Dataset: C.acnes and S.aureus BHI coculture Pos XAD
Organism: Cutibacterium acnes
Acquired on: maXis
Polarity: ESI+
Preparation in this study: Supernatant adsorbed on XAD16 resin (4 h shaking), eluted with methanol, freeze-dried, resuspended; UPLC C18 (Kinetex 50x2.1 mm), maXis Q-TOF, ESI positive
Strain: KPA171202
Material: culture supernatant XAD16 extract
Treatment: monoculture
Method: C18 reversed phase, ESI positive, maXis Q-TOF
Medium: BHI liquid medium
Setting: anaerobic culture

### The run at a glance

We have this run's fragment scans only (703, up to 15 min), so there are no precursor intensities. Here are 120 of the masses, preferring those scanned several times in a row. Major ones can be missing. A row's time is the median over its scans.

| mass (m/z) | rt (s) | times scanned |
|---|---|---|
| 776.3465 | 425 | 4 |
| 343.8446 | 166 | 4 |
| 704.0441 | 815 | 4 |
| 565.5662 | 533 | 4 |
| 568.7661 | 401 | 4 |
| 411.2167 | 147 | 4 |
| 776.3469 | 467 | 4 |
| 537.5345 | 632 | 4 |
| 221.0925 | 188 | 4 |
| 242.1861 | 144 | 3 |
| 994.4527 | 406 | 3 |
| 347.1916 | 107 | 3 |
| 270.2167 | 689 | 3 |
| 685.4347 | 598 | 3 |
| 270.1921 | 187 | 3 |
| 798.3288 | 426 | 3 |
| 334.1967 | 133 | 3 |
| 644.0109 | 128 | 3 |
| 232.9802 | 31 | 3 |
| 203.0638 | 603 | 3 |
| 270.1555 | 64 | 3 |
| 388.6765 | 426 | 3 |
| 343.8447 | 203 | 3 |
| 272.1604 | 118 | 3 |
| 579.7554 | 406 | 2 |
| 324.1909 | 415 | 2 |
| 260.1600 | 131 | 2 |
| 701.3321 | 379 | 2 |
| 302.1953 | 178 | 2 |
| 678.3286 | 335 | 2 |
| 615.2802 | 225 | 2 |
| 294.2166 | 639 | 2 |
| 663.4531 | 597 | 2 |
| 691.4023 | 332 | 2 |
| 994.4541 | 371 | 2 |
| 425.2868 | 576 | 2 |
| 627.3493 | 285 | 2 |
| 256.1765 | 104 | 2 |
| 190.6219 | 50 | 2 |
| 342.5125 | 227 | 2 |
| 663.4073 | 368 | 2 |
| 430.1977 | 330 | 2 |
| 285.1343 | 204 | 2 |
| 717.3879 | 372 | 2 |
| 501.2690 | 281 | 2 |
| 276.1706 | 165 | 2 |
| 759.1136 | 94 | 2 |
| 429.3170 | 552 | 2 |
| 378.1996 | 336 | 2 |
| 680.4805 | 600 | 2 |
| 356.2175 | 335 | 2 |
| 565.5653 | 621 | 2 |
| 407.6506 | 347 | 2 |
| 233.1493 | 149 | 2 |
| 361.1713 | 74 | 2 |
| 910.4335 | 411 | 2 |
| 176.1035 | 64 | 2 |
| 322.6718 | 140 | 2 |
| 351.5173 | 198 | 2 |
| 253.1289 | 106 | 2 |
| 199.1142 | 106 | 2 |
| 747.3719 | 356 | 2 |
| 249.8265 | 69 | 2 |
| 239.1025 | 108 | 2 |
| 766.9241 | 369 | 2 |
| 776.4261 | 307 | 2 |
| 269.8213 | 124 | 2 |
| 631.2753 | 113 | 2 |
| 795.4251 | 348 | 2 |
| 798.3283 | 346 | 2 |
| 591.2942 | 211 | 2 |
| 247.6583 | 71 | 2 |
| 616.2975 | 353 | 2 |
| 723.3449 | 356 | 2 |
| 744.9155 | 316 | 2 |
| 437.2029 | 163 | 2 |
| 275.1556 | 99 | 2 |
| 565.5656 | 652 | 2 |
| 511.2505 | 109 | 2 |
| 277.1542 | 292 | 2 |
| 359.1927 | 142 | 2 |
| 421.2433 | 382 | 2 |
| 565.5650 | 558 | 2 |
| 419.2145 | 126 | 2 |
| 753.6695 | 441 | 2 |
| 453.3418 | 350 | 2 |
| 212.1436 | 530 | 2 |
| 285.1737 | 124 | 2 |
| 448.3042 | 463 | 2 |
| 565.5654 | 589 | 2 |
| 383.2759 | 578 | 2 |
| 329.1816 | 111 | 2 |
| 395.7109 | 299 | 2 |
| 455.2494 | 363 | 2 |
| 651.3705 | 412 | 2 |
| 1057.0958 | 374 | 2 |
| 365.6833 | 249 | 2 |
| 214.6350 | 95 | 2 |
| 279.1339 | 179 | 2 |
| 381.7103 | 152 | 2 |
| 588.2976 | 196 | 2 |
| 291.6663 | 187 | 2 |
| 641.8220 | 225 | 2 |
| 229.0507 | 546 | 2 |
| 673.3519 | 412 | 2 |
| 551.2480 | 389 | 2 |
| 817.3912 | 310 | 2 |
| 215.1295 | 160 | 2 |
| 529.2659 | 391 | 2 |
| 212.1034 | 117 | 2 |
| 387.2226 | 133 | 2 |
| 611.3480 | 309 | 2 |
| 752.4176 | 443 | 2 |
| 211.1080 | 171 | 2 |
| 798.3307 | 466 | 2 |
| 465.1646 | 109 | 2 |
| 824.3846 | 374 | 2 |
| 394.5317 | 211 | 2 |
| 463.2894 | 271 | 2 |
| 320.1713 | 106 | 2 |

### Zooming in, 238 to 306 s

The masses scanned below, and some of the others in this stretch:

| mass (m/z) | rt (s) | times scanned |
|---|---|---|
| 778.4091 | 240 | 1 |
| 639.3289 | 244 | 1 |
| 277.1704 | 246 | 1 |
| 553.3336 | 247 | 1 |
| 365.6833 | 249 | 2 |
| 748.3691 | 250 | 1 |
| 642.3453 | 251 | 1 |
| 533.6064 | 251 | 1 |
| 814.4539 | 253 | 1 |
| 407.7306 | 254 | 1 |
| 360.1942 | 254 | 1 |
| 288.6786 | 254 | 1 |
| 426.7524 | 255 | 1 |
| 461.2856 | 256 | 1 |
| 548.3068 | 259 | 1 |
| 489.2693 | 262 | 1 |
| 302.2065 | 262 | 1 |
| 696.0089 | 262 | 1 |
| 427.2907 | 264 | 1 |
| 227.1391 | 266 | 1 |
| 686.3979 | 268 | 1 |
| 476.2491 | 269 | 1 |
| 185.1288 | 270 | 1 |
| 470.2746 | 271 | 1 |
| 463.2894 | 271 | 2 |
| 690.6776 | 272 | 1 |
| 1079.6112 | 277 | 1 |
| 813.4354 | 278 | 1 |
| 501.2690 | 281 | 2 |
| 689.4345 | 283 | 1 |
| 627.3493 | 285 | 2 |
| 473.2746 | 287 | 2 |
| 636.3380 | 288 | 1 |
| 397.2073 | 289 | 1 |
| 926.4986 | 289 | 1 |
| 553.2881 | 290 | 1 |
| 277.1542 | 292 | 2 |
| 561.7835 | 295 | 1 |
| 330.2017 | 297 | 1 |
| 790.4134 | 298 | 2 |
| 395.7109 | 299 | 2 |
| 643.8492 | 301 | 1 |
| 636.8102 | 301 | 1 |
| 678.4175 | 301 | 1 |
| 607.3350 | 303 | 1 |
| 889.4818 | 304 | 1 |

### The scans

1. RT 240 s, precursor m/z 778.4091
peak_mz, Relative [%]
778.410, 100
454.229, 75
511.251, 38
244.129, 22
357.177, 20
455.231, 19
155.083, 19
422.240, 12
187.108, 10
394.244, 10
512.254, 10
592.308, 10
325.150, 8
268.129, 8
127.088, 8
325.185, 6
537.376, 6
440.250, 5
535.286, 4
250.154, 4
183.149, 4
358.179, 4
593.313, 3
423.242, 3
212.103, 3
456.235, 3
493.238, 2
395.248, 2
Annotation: Likely formula C35H55N9O11 ([M+H]+, ion C35H56N9O11+).
Annotated peaks: 778.410 C35H56N9O11+ (precursor); 250.154 C13H20N3O2+; 187.108 C8H15N2O3+; 183.149 C10H19N2O+
Candidates for C35H55N9O11 [M+H]+, with the chance of each: CC(C)CC(NC(=O)C1CCCN1C(=O)CN)C(=O)NCC(=O)N1CCCC1C(=O)N1CC(O)CC1C(=O)NCC(=O)N1CCCC1C(=O)NC(C)C(=O)O (in silico) 0.11; none of these 0.89

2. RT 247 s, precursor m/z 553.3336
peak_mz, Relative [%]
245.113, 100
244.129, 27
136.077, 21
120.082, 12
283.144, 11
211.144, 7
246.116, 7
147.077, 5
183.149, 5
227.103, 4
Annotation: Tentatively CC(C)CC(N)C(=O)N1CCCC1C(=O)NC(C(=O)N1CCCC1C(=O)NC(CCC(N)=O)C(=O)O)C(C)C or a related isomer (C26H44N6O7, [M+H]+).
Annotated peaks: 283.144 C17H19N2O2+; 244.129 C10H18N3O4+; 211.144 C11H19N2O2+; 183.149 C10H19N2O+

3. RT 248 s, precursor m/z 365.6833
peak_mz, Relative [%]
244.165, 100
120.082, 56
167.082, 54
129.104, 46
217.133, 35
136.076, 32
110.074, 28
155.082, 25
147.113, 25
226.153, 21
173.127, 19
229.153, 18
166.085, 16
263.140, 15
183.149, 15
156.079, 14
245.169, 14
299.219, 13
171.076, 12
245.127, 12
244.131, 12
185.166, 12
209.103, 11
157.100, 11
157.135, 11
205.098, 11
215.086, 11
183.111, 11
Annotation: Small ions: 157.100 C12H13+, 136.076 C8H10NO+. Possible markers: 136.076 (tyrosine immonium).

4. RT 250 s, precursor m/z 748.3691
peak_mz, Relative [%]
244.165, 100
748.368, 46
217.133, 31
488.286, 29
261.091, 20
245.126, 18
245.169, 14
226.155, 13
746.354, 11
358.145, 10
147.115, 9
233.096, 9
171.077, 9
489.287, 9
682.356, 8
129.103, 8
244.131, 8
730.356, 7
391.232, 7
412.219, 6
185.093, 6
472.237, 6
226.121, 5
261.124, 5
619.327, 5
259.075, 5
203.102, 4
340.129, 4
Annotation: [M+H]+ of C35H53N7O9S; probably CSCCC(NC(=O)C(N)CCC(=O)O)C(=O)N1CCCC1C(=O)NC(Cc1ccccc1)C(=O)N1CCCC1C(=O)NC(CCCCN)C(=O)O or a near isomer. Class: Polypeptides.
Annotated peaks: 748.368 C35H54N7O9S+ (precursor); 730.356 C35H52N7O8S+ (H2O lost); 244.165 C11H22N3O3+; 226.155 C11H20N3O2+; 217.133 C13H17N2O+; 171.077 C7H11N2O3+

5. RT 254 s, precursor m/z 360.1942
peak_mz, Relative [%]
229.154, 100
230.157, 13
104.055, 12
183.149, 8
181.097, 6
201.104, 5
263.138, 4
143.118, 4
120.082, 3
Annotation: Likely formula C16H29N3O4S ([M+H]+, ion C16H30N3O4S+).
Annotated peaks: 263.138 C14H19N2O3+; 229.154 C11H21N2O3+; 201.104 C9H17N2OS+; 183.149 C10H19N2O+; 181.097 C9H13N2O2+; 143.118 C7H15N2O+
Candidates for C16H29N3O4S [M+H]+, with the chance of each: Met-Pro-Ile, CCC(C)C(NC(=O)C1CCCN1C(=O)C(N)CCSC)C(=O)O 0.26; Met-Pro-Leu, CSCCC(N)C(=O)N1CCCC1C(=O)NC(CC(C)C)C(=O)O 0.21; none of these 0.53

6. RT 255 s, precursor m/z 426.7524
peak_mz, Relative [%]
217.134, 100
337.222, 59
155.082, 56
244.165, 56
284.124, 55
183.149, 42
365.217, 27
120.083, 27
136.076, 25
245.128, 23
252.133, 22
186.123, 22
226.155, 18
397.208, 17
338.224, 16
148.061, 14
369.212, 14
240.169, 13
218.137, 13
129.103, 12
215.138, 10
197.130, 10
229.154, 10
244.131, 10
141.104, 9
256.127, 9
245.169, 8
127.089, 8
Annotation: Small ions: 136.076 C8H10NO+. Possible markers: 136.076 (tyrosine immonium).

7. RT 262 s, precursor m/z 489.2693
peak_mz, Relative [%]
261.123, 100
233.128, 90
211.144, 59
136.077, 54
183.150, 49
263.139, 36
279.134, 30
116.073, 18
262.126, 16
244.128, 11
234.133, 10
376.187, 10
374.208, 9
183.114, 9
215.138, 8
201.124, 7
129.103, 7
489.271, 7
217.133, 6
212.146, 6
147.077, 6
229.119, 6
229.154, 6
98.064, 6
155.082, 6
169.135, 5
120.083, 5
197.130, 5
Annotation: Tentatively CC(C)CC(N)C(=O)N1CCCC1C(=O)NC(Cc1ccc(O)cc1)C(=O)N1CCCC1C(=O)O or a related isomer (C25H36N4O6, [M+H]+). Class: Polypeptides.
Annotated peaks: 489.271 C25H37N4O6+ (precursor); 279.134 C14H19N2O4+; 263.139 C14H19N2O3+; 261.123 C14H17N2O3+; 244.128 C10H18N3O4+; 233.128 C13H17N2O2+; 229.154 C11H21N2O3+; 217.133 C13H17N2O+; 215.138 C10H19N2O3+; 211.144 C11H19N2O2+; 201.124 C9H17N2O3+; 183.150 C10H19N2O+; 155.082 C7H11N2O2+
Candidates for C25H36N4O6 [M+H]+, with the chance of each: CC(C)CC(N)C(=O)N1CCCC1C(=O)NC(Cc1ccc(O)cc1)C(=O)N1CCCC1C(=O)O 0.34; CCC(C)C(N)C(=O)N1CCCC1C(=O)NC(Cc1ccc(O)cc1)C(=O)N1CCCC1C(=O)O (in silico) 0.06; none of these 0.60

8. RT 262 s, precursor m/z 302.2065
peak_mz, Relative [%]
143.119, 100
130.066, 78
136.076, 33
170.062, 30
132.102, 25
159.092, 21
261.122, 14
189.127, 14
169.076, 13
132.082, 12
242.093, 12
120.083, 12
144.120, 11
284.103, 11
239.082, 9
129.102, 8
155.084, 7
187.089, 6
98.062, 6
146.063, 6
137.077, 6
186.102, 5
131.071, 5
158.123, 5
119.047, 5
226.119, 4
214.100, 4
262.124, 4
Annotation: Small ions: 132.102 C6H14NO2+.

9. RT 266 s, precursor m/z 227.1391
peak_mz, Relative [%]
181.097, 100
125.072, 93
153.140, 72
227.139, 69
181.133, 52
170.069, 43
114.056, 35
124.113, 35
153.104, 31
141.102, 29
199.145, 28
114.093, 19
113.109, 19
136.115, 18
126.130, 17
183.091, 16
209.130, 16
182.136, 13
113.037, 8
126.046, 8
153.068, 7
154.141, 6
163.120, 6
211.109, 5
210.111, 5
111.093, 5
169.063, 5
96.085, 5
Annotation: Ion formula C11H19N2O3+; adduct and structure open. A better scan would help confirm this.

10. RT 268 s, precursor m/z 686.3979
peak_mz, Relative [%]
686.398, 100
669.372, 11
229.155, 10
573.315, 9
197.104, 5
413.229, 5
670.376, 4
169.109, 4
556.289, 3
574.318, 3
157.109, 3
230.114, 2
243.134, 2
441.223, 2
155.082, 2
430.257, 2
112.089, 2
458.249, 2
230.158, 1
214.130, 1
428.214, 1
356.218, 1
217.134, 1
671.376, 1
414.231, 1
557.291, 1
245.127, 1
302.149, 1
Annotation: Tentatively CCC(C)C(NC(=O)C1CCCN1C(=O)C(Cc1ccccc1)NC(=O)C1CCCN1C(=O)CNC(=O)C(N)CCCNC(=N)N)C(=O)O or a related isomer (C33H51N9O7, [M+H]+). Class: Polypeptides.
Annotated peaks: 686.398 C33H52N9O7+ (precursor); 669.372 C33H49N8O7+ (NH3 lost); 302.149 C16H20N3O3+; 245.127 C14H17N2O2+; 229.155 C11H21N2O3+; 217.134 C13H17N2O+; 214.130 C8H16N5O2+

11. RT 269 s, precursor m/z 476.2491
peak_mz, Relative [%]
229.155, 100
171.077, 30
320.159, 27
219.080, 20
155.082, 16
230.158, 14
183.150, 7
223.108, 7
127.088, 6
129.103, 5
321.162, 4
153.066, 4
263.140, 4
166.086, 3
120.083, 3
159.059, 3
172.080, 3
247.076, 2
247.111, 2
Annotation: Ion formula probably C23H34N5O6+.
Annotated peaks: 320.159 C16H22N3O4+; 229.155 C11H21N2O3+; 223.108 C11H15N2O3+; 219.080 C16H11O+; 183.150 C10H19N2O+; 171.077 C10H9N3+•; 153.066 C7H9N2O2+

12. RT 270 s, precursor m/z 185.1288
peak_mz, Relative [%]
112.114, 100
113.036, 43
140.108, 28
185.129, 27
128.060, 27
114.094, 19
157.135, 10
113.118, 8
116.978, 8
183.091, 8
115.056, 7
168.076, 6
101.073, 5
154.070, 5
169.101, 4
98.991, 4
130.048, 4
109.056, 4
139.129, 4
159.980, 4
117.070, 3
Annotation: Ion formula C9H17N2O2+; adduct and structure open. A better scan would help confirm this. Much of the strong signal is not assigned to this ion.

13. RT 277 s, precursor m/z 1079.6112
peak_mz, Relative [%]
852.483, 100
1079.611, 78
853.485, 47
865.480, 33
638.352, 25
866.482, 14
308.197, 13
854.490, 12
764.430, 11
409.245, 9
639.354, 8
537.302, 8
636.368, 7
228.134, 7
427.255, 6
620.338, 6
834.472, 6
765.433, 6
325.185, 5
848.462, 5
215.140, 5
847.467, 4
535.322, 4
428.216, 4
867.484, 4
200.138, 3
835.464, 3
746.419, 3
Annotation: Likely formula C49H82N12O15 ([M+H]+, ion C49H83N12O15+). Class: Polypeptides. A better scan would help confirm this.
Annotated peaks: 1079.611 C49H83N12O15+ (precursor); 308.197 C16H26N3O3+; 228.134 C10H18N3O3+
Candidates for C49H82N12O15 [M+H]+, with the chance of each: CCC(C)C(NC(=O)C(N)CC(N)=O)C(=O)N1CCCC1C(=O)N1CCCC1C(=O)NC(CC(C)C)C(=O)NC(C(=O)NC(CCC(N)=O)C(=O)NC(C(=O)N1CCCC1C(=O)NC(C(=O)O)C(C)C)C(C)O)C(C)O 0.28; none of these 0.72

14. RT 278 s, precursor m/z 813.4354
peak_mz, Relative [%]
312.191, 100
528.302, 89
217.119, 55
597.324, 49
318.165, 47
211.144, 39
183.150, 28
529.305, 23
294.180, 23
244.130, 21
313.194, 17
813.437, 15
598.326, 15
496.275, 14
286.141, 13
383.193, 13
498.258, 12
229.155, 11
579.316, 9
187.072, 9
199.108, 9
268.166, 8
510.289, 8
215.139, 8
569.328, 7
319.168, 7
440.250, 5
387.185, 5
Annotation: Likely formula C36H60N8O13 ([M+H]+, ion C36H61N8O13+).
Annotated peaks: 813.437 C36H61N8O13+ (precursor); 498.258 C27H36N3O6+; 294.180 C15H24N3O3+; 268.166 C13H22N3O3+; 229.155 C11H21N2O3+; 215.139 C10H19N2O3+; 211.144 C11H19N2O2+; 199.108 C9H15N2O3+; 187.072 C8H7N6+; 183.150 C10H19N2O+

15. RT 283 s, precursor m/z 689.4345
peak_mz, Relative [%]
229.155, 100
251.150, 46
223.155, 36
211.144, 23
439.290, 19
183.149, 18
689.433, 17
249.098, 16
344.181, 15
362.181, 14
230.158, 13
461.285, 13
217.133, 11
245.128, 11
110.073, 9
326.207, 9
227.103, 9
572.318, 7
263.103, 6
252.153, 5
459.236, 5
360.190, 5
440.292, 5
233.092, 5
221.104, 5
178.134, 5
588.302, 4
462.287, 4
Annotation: Tentatively CC(C)CC(NC(=O)C1CCCN1C(=O)C(CC(C)C)NC(=O)C1CCCN1C(=O)C(CC(C)C)NC(=O)C(N)Cc1cnc[nH]1)C(=O)O or a related isomer (C34H56N8O7, [M+H]+).
Annotated peaks: 689.433 C34H57N8O7+ (precursor); 572.318 C28H42N7O6+; 461.285 C23H37N6O4+; 362.181 C17H24N5O4+; 251.150 C12H19N4O2+; 249.098 C11H13N4O3+; 245.128 C14H17N2O2+; 233.092 C12H13N2O3+; 229.155 C11H21N2O3+; 223.155 C11H19N4O+; 217.133 C13H17N2O+; 211.144 C11H19N2O2+; 183.149 C10H19N2O+
Candidates for C34H56N8O7 [M+H]+, with the chance of each: CC(C)CC(NC(=O)C1CCCN1C(=O)C(CC(C)C)NC(=O)C1CCCN1C(=O)C(CC(C)C)NC(=O)C(N)Cc1cnc[nH]1)C(=O)O 0.30; CC(C)CC(N)C(=O)NC(Cc1cnc[nH]1)C(=O)NC(CC(C)C)C(=O)N1CCCC1C(=O)NC(CC(C)C)C(=O)N1CCCC1C(=O)O 0.04; none of these 0.66

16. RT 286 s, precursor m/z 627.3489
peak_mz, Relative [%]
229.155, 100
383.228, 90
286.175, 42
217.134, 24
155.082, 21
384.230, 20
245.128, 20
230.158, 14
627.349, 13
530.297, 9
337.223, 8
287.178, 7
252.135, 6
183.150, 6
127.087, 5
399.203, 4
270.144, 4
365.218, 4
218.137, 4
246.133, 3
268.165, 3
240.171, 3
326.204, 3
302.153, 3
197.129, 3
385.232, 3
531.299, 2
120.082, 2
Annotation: [M+H]+ of C32H46N6O7; probably Isoleucine, L-prolyl-phenylalanyl-prolylglycyl-prolyl-, CCC(C)C(NC(=O)C1CCCN1C(=O)CNC(=O)C1CCCN1C(=O)C(Cc1ccccc1)NC(=O)C1CCCN1)C(=O)O or a near isomer. Class: Polypeptides.
Annotated peaks: 627.349 C32H47N6O7+ (precursor); 530.297 C27H40N5O6+ (C5H7NO lost); 383.228 C18H31N4O5+; 286.175 C13H24N3O4+; 270.144 C12H20N3O4+; 245.128 C14H17N2O2+; 229.155 C11H21N2O3+; 217.134 C13H17N2O+; 183.150 C10H19N2O+; 127.087 C6H11N2O+

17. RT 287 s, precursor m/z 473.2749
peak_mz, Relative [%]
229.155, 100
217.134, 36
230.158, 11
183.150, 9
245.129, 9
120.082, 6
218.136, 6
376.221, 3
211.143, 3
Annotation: Likely formula C25H36N4O5 ([M+H]+, ion C25H37N4O5+). Class: Polypeptides.
Annotated peaks: 245.129 C14H17N2O2+; 229.155 C11H21N2O3+; 217.134 C13H17N2O+
Candidates for C25H36N4O5 [M+H]+, with the chance of each: CCC(C)C(NC(=O)C1CCCN1C(=O)C(Cc1ccccc1)NC(=O)C1CCCN1)C(=O)O (in silico) 0.19; CC(C)CC(NC(=O)C1CCCN1C(=O)C(Cc1ccccc1)NC(=O)C1CCCN1)C(=O)O (in silico) 0.03; none of these 0.78

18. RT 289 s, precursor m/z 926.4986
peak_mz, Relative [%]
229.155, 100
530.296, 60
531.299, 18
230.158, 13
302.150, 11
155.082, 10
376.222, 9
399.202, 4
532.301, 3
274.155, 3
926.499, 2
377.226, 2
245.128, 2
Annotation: Likely formula C45H67N9O12 ([M+H]+, ion C45H68N9O12+).
Annotated peaks: 926.499 C45H68N9O12+ (precursor); 302.150 C16H20N3O3+; 229.155 C11H21N2O3+

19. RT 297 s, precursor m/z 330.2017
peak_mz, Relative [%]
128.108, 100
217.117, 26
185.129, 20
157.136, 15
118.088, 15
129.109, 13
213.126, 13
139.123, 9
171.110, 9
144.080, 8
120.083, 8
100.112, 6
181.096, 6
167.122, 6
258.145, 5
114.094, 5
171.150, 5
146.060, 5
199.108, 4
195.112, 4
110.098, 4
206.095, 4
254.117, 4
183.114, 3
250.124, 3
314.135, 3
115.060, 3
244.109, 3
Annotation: Small ions: 139.123 C8H15N2+, 100.112 C6H14N+.

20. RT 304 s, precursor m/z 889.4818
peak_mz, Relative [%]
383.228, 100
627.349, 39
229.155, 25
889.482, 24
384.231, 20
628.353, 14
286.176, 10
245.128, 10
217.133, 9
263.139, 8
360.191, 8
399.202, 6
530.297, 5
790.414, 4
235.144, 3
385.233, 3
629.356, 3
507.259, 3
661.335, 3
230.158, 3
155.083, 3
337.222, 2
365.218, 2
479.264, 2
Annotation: Tentatively CCC(C)C(NC(=O)C1CCCN1C(=O)CNC(=O)C1CCCN1C(=O)C(Cc1ccccc1)NC(=O)C1CCCN1C(=O)C(Cc1ccc(O)cc1)NC(=O)C(N)C(C)C)C(=O)O or a related isomer (C46H64N8O10, [M+H]+). Class: Carboxylic acids and derivatives.
Annotated peaks: 889.482 C46H65N8O10+ (precursor); 263.139 C14H19N2O3+; 245.128 C14H17N2O2+; 229.155 C11H21N2O3+; 217.133 C13H17N2O+
Candidates for C46H64N8O10 [M+H]+, with the chance of each: CCC(C)C(NC(=O)C1CCCN1C(=O)CNC(=O)C1CCCN1C(=O)C(Cc1ccccc1)NC(=O)C1CCCN1C(=O)C(Cc1ccc(O)cc1)NC(=O)C(N)C(C)C)C(=O)O 0.38; none of these 0.62

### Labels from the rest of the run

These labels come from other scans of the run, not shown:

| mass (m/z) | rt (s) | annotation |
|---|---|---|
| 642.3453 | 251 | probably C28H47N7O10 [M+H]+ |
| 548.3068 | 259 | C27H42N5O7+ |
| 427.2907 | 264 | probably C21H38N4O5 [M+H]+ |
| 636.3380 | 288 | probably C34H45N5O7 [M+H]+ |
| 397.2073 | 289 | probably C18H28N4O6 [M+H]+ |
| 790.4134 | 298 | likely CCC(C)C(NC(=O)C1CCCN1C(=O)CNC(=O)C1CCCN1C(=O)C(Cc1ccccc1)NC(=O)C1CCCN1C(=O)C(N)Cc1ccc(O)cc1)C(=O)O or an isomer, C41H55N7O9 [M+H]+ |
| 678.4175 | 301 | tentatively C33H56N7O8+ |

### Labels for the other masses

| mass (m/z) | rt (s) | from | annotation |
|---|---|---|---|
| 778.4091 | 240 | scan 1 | probably C35H55N9O11 [M+H]+ |
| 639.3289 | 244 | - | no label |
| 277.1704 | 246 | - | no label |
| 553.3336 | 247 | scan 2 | tentatively CC(C)CC(N)C(=O)N1CCCC1C(=O)NC(C(=O)N1CCCC1C(=O)NC(CCC(N)=O)C(=O)O)C(C)C or an isomer, C26H44N6O7 [M+H]+ |
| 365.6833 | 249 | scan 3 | no label |
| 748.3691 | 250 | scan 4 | likely CSCCC(NC(=O)C(N)CCC(=O)O)C(=O)N1CCCC1C(=O)NC(Cc1ccccc1)C(=O)N1CCCC1C(=O)NC(CCCCN)C(=O)O or an isomer, C35H53N7O9S [M+H]+ |
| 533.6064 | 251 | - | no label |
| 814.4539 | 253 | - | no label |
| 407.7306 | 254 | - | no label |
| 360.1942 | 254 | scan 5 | probably C16H29N3O4S [M+H]+ |
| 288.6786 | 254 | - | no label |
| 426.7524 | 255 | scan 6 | no label |
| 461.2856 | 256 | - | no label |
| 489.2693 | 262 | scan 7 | tentatively CC(C)CC(N)C(=O)N1CCCC1C(=O)NC(Cc1ccc(O)cc1)C(=O)N1CCCC1C(=O)O or an isomer, C25H36N4O6 [M+H]+ |
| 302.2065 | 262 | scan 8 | no label |
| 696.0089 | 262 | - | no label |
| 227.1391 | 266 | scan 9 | probably C11H19N2O3+ |
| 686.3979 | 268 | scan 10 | tentatively CCC(C)C(NC(=O)C1CCCN1C(=O)C(Cc1ccccc1)NC(=O)C1CCCN1C(=O)CNC(=O)C(N)CCCNC(=N)N)C(=O)O or an isomer, C33H51N9O7 [M+H]+ |
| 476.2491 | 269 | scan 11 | tentatively C23H34N5O6+ |
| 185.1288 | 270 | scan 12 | probably C9H17N2O2+ (the spectrum may be mixed) |
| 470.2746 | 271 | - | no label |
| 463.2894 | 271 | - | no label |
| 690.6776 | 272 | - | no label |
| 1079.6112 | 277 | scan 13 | probably C49H82N12O15 [M+H]+ |
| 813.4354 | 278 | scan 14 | probably C36H60N8O13 [M+H]+ |
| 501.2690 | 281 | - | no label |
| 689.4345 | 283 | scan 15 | tentatively CC(C)CC(NC(=O)C1CCCN1C(=O)C(CC(C)C)NC(=O)C1CCCN1C(=O)C(CC(C)C)NC(=O)C(N)Cc1cnc[nH]1)C(=O)O or an isomer, C34H56N8O7 [M+H]+ |
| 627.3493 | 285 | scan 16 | likely Isoleucine, L-prolyl-phenylalanyl-prolylglycyl-prolyl- or an isomer, C32H46N6O7 [M+H]+ |
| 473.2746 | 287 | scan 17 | probably C25H36N4O5 [M+H]+ |
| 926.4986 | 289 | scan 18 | probably C45H67N9O12 [M+H]+ |
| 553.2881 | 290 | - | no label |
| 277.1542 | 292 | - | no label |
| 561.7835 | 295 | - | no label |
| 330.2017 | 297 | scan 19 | no label |
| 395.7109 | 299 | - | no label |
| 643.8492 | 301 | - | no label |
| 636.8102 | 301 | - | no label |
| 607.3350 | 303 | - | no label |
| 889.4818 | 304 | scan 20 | tentatively CCC(C)C(NC(=O)C1CCCN1C(=O)CNC(=O)C1CCCN1C(=O)C(Cc1ccccc1)NC(=O)C1CCCN1C(=O)C(Cc1ccc(O)cc1)NC(=O)C(N)C(C)C)C(=O)O or an isomer, C46H64N8O10 [M+H]+ |